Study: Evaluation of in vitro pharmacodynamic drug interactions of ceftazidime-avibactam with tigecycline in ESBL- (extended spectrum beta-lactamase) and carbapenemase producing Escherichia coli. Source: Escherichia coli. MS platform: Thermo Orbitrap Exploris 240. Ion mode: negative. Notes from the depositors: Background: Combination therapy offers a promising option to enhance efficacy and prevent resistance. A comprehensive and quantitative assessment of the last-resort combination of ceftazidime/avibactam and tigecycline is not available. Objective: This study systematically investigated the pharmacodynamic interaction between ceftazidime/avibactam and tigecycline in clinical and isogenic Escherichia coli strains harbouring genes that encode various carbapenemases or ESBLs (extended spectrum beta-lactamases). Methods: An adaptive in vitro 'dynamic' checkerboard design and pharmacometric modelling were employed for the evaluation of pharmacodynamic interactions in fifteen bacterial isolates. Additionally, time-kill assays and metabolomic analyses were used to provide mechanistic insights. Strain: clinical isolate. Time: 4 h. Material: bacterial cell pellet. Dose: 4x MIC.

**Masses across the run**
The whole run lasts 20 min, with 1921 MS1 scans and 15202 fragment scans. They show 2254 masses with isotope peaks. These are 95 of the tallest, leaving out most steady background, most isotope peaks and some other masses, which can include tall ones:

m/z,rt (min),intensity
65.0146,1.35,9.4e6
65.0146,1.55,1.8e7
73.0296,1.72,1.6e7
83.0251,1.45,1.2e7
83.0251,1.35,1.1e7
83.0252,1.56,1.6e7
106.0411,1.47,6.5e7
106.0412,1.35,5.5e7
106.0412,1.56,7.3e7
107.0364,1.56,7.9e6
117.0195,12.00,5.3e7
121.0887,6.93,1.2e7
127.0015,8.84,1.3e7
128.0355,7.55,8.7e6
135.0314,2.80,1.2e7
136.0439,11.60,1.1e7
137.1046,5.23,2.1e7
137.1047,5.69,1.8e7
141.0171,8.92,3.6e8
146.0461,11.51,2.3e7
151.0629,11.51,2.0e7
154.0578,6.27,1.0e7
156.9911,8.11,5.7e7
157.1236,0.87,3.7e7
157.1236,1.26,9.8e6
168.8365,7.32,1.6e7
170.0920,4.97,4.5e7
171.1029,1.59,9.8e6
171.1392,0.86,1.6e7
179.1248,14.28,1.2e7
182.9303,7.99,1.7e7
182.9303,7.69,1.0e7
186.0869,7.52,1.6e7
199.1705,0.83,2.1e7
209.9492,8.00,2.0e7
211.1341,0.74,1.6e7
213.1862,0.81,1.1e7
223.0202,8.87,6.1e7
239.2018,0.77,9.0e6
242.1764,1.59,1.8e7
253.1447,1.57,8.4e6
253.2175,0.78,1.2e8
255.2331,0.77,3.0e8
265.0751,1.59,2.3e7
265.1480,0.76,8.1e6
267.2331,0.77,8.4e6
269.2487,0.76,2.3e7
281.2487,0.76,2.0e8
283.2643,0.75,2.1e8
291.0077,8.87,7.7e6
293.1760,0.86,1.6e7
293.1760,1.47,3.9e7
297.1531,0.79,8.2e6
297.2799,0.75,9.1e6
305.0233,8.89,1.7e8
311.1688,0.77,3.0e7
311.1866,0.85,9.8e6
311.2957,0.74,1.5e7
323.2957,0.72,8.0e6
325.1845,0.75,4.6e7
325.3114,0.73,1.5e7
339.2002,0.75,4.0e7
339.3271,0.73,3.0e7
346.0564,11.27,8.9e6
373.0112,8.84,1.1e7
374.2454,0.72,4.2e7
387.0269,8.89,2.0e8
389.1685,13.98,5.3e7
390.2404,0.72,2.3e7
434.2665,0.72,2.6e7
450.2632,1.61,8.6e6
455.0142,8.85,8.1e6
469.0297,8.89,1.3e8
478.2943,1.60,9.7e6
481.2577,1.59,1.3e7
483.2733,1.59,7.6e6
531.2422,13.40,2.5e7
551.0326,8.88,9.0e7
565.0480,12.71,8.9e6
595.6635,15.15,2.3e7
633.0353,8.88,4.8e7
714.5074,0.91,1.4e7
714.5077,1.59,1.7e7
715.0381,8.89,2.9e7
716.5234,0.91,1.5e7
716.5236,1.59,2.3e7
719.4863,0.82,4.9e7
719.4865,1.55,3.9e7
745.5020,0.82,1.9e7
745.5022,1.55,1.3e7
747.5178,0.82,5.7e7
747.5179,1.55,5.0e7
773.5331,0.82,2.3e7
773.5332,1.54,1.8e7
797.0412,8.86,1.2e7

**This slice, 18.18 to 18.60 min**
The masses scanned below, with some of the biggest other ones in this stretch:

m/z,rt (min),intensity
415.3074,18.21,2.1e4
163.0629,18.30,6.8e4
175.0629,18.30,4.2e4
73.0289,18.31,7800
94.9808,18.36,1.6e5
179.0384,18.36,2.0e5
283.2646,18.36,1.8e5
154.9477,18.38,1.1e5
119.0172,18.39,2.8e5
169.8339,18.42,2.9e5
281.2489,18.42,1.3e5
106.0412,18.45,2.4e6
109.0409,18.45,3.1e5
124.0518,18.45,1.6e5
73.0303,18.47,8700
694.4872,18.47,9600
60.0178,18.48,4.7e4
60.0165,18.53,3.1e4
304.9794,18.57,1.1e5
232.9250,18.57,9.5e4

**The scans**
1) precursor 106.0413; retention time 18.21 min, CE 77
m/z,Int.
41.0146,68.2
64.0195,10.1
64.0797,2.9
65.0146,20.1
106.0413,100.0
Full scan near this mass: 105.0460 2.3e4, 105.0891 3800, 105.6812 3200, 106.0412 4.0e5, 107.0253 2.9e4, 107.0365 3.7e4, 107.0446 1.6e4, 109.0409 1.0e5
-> Likely formula C5H5N3 ([M-H]-, ion C5H4N3-).
Assigned peaks:
64.0195 = C4H2N- (loss of CH2N2)
65.0146 = C3HN2- (loss of C2H3N)
106.0413 = C5H4N3- (precursor)
Candidates for C5H5N3 [M-H]-, with the chance of each:
5-ethynyl-1H-imidazol-2-amine, C#Cc1cnc(N)[nH]1, p=10%
CC(CC#N)=NC#N (in silico), p=4%
something else, p=86%

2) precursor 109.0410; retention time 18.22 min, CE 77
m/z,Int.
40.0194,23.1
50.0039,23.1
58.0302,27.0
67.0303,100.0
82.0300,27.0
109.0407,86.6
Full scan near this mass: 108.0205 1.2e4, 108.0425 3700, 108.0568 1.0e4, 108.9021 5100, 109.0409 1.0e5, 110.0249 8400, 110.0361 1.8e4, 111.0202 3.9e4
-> Composition C5H5N2O-; not identified further.
Assigned peaks:
40.0194 = C2H2N- (loss of C3H3NO)
50.0039 = C3N- (loss of C2H5NO)
67.0303 = C3H3N2- (loss of C2H2O)
82.0300 = C4H4NO- (loss of HCN)
109.0407 = C5H5N2O- (precursor)

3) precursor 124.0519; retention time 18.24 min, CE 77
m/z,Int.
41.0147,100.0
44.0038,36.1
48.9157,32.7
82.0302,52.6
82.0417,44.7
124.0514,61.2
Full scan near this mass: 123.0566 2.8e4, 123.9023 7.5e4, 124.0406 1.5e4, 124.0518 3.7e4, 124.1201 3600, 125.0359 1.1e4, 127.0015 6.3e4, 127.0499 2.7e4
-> Likely formula C5H7N3O ([M-H]-, ion C5H6N3O-).
Assigned peaks:
82.0302 = C4H4NO- (loss of CH2N2)
82.0417 = C3H4N3- (loss of C2H2O)
124.0514 = C5H6N3O- (precursor)
Candidates for C5H7N3O [M-H]-, with the chance of each:
CC1=NC(=N)NC(=O)C1 (in silico), p=6%
6-amino-2-imino-3H-pyridin-4-ol, N=C1CC(O)=CC(N)=N1, p=4%
something else, p=90%

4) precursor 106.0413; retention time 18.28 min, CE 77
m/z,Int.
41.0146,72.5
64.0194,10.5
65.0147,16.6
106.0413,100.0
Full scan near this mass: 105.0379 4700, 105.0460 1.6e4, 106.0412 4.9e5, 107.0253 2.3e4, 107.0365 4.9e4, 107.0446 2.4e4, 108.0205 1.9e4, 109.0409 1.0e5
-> Likely formula C5H5N3 ([M-H]-, ion C5H4N3-).
Assigned peaks:
64.0194 = C4H2N- (loss of CH2N2)
65.0147 = C3HN2- (loss of C2H3N)
106.0413 = C5H4N3- (precursor)
Candidates for C5H5N3 [M-H]-, with the chance of each:
5-ethynyl-1H-imidazol-2-amine, C#Cc1cnc(N)[nH]1, p=10%
CC(CC#N)=NC#N (in silico), p=4%
something else, p=86%

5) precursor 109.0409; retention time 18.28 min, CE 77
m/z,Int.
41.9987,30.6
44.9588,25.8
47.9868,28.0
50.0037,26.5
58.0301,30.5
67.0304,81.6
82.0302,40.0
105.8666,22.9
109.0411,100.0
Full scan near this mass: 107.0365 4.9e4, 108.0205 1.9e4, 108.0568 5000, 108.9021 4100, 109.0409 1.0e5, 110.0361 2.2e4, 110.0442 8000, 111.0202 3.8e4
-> Likely formula C5H6N2O ([M-H]-, ion C5H5N2O-).
Assigned peaks:
41.9987 = CNO- (loss of C4H5N)
50.0037 = C3N- (loss of C2H5NO)
67.0304 = C3H3N2- (loss of C2H2O)
82.0302 = C4H4NO- (loss of HCN)
109.0411 = C5H5N2O- (precursor)
Candidates for C5H6N2O [M-H]-, with the chance of each:
N-[(Z)-2-cyanoethenyl]acetamide, CC(=O)NC=CC#N, p=29%
N-(1-cyanoethenyl)acetamide, C=C(C#N)NC(C)=O, p=12%
1-Acetylimidazole, CC(=O)n1ccnc1, p=4%
something else, p=55%

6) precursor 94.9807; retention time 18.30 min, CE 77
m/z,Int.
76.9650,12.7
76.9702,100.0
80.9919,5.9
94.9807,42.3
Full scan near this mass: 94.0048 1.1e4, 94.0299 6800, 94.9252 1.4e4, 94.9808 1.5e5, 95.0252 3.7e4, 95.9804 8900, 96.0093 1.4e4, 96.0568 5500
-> Composition CH3O3S-; not identified further.
Assigned peaks:
76.9702 = CHO2S- (loss of H2O)
94.9807 = CH3O3S- (precursor)
Candidates for CH4O3S [M-H]-, with the chance of each:
Methanesulfonic acid, CS(=O)(=O)O, p=28%
C=S(=O)(O)O, p=4%
something else, p=68%

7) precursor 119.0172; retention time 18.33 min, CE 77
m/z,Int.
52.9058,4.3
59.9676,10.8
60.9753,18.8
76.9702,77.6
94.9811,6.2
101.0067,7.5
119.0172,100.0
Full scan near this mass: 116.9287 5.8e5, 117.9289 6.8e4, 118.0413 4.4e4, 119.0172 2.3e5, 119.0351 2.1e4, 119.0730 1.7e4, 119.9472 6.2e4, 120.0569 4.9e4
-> Best ion formula, uncertain: C4H7O2S-. Likely class: Sulfonyls.
Assigned peaks:
60.9753 = CHOS- (loss of C3H6O)
76.9702 = CHO2S- (loss of C3H6)
101.0067 = C4H5OS- (loss of H2O)
119.0172 = C4H7O2S- (precursor)

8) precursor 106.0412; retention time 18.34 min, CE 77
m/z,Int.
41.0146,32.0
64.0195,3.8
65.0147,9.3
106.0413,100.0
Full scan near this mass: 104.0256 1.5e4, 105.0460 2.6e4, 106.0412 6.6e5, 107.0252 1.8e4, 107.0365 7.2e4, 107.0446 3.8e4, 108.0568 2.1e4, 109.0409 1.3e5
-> Likely formula C5H5N3 ([M-H]-, ion C5H4N3-).
Assigned peaks:
64.0195 = C4H2N- (loss of CH2N2)
65.0147 = C3HN2- (loss of C2H3N)
106.0413 = C5H4N3- (precursor)
Candidates for C5H5N3 [M-H]-, with the chance of each:
5-ethynyl-1H-imidazol-2-amine, C#Cc1cnc(N)[nH]1, p=10%
CC(CC#N)=NC#N (in silico), p=4%
something else, p=86%

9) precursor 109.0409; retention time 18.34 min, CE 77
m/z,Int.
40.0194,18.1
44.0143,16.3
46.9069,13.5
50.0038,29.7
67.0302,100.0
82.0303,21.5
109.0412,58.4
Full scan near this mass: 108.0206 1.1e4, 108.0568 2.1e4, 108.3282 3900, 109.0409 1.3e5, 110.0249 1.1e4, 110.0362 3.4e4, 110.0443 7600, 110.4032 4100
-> Likely formula C5H6N2O ([M-H]-, ion C5H5N2O-).
Assigned peaks:
40.0194 = C2H2N- (loss of C3H3NO)
44.0143 = CH2NO- (loss of C4H3N)
50.0038 = C3N- (loss of C2H5NO)
67.0302 = C3H3N2- (loss of C2H2O)
82.0303 = C4H4NO- (loss of HCN)
109.0412 = C5H5N2O- (precursor)
Candidates for C5H6N2O [M-H]-, with the chance of each:
N-[(Z)-2-cyanoethenyl]acetamide, CC(=O)NC=CC#N, p=30%
N-(1-cyanoethenyl)acetamide, C=C(C#N)NC(C)=O, p=12%
1-Acetylimidazole, CC(=O)n1ccnc1, p=4%
something else, p=54%

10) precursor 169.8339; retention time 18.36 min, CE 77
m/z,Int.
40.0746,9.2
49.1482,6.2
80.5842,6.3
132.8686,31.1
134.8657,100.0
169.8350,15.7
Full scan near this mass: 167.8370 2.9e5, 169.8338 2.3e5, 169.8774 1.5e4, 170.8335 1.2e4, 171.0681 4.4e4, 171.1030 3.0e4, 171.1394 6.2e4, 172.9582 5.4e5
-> Likely inorganic or metal-containing ion. A better scan would help confirm this.

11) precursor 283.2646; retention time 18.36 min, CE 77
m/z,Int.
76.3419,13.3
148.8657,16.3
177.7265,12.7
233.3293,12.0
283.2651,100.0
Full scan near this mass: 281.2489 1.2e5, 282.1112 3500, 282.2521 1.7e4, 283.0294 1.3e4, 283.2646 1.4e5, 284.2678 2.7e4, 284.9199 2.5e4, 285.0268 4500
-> Composition C18H35O2-; not identified further. A better scan would help confirm this.

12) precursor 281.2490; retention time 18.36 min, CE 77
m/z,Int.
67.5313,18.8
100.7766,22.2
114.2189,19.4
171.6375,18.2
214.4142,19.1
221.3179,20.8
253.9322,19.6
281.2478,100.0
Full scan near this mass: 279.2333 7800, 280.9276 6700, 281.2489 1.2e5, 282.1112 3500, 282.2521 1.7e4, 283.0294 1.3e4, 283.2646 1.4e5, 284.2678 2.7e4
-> Best ion formula, uncertain: C18H33O2-. A better scan would help confirm this. Much of the strong signal is not assigned to this ion.

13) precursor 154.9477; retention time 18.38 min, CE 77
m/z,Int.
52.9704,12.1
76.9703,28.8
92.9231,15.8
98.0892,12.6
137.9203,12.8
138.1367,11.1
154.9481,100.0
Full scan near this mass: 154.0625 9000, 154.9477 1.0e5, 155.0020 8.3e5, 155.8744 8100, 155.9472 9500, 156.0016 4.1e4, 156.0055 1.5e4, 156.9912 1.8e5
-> Best ion formula, uncertain: C2H3O4S2-. A better scan would help confirm this. The spectrum may be mixed.

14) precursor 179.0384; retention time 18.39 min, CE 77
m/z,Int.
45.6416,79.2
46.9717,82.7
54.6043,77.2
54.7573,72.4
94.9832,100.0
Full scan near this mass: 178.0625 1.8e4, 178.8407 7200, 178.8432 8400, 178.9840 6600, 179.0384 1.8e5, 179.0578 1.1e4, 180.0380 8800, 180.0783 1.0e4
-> Best ion formula, uncertain: C6H11O4S-. A better scan would help confirm this. Much of the strong signal is not assigned to this ion.

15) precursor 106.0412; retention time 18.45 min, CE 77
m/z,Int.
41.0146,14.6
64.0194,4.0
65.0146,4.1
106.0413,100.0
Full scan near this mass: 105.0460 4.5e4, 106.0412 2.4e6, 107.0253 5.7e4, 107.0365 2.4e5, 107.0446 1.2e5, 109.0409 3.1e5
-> Composition C5H4N3-; not identified further.
Assigned peaks:
64.0194 = C4H2N- (loss of CH2N2)
65.0146 = C3HN2- (loss of C2H3N)
106.0413 = C5H4N3- (precursor)

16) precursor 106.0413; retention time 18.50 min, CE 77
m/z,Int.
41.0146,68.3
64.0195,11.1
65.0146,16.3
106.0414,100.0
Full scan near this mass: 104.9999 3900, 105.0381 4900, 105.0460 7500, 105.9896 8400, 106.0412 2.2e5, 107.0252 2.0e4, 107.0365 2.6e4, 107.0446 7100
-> Likely formula C5H5N3 ([M-H]-, ion C5H4N3-).
Assigned peaks:
64.0195 = C4H2N- (loss of CH2N2)
65.0146 = C3HN2- (loss of C2H3N)
106.0414 = C5H4N3- (precursor)
Candidates for C5H5N3 [M-H]-, with the chance of each:
5-ethynyl-1H-imidazol-2-amine, C#Cc1cnc(N)[nH]1, p=10%
CC(CC#N)=NC#N (in silico), p=4%
something else, p=86%

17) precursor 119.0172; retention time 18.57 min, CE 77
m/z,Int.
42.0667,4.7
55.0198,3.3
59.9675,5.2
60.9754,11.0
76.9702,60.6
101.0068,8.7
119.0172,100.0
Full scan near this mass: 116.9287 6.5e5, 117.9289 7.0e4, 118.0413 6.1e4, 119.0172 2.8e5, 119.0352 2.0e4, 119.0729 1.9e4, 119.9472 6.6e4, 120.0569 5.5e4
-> Best ion formula, uncertain: C4H7O2S-. Likely class: Sulfonyls.
Assigned peaks:
55.0198 = C3H3O- (loss of CH4OS)
60.9754 = CHOS- (loss of C3H6O)
76.9702 = CHO2S- (loss of C3H6)
101.0068 = C4H5OS- (loss of H2O)
119.0172 = C4H7O2S- (precursor)

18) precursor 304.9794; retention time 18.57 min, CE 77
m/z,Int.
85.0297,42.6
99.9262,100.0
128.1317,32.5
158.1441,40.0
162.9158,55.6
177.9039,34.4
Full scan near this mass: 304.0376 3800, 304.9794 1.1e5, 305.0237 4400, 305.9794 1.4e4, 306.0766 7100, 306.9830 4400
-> Likely inorganic or metal-containing ion.

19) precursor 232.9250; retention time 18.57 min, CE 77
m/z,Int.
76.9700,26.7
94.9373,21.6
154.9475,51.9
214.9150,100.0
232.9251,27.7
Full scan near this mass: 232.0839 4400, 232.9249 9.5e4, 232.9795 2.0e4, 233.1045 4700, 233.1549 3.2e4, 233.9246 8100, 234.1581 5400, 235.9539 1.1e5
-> Likely inorganic or metal-containing ion.

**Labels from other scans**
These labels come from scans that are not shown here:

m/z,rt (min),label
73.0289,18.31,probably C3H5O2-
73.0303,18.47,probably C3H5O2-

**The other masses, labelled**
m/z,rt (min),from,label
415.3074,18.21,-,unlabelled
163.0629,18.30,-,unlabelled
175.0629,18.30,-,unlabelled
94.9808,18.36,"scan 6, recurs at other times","CH3O3S- (perhaps background, or a peak's tail)"
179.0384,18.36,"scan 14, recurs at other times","tentatively C6H11O4S- (the spectrum may be mixed) (perhaps background, or a peak's tail)"
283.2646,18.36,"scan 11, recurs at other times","probably C18H35O2- (perhaps background, or a peak's tail)"
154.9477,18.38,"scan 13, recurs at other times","tentatively C2H3O4S2- (the spectrum may be mixed) (perhaps background, or a peak's tail)"
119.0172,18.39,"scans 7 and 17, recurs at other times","tentatively C4H7O2S- (perhaps background, or a peak's tail)"
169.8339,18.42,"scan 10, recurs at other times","probably an inorganic or metal-containing ion (perhaps background, or a peak's tail)"
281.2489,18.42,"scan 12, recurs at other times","tentatively C18H33O2- (the spectrum may be mixed) (perhaps background, or a peak's tail)"
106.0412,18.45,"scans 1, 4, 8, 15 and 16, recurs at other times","probably C5H5N3 [M-H]- (perhaps background, or a peak's tail)"
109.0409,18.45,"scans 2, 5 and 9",probably C5H6N2O [M-H]-
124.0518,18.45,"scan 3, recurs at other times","probably C5H7N3O [M-H]- (perhaps background, or a peak's tail)"
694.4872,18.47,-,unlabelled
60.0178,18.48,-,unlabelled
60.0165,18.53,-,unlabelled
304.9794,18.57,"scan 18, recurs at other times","probably an inorganic or metal-containing ion (perhaps background, or a peak's tail)"
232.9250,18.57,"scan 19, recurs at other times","probably an inorganic or metal-containing ion (perhaps background, or a peak's tail)"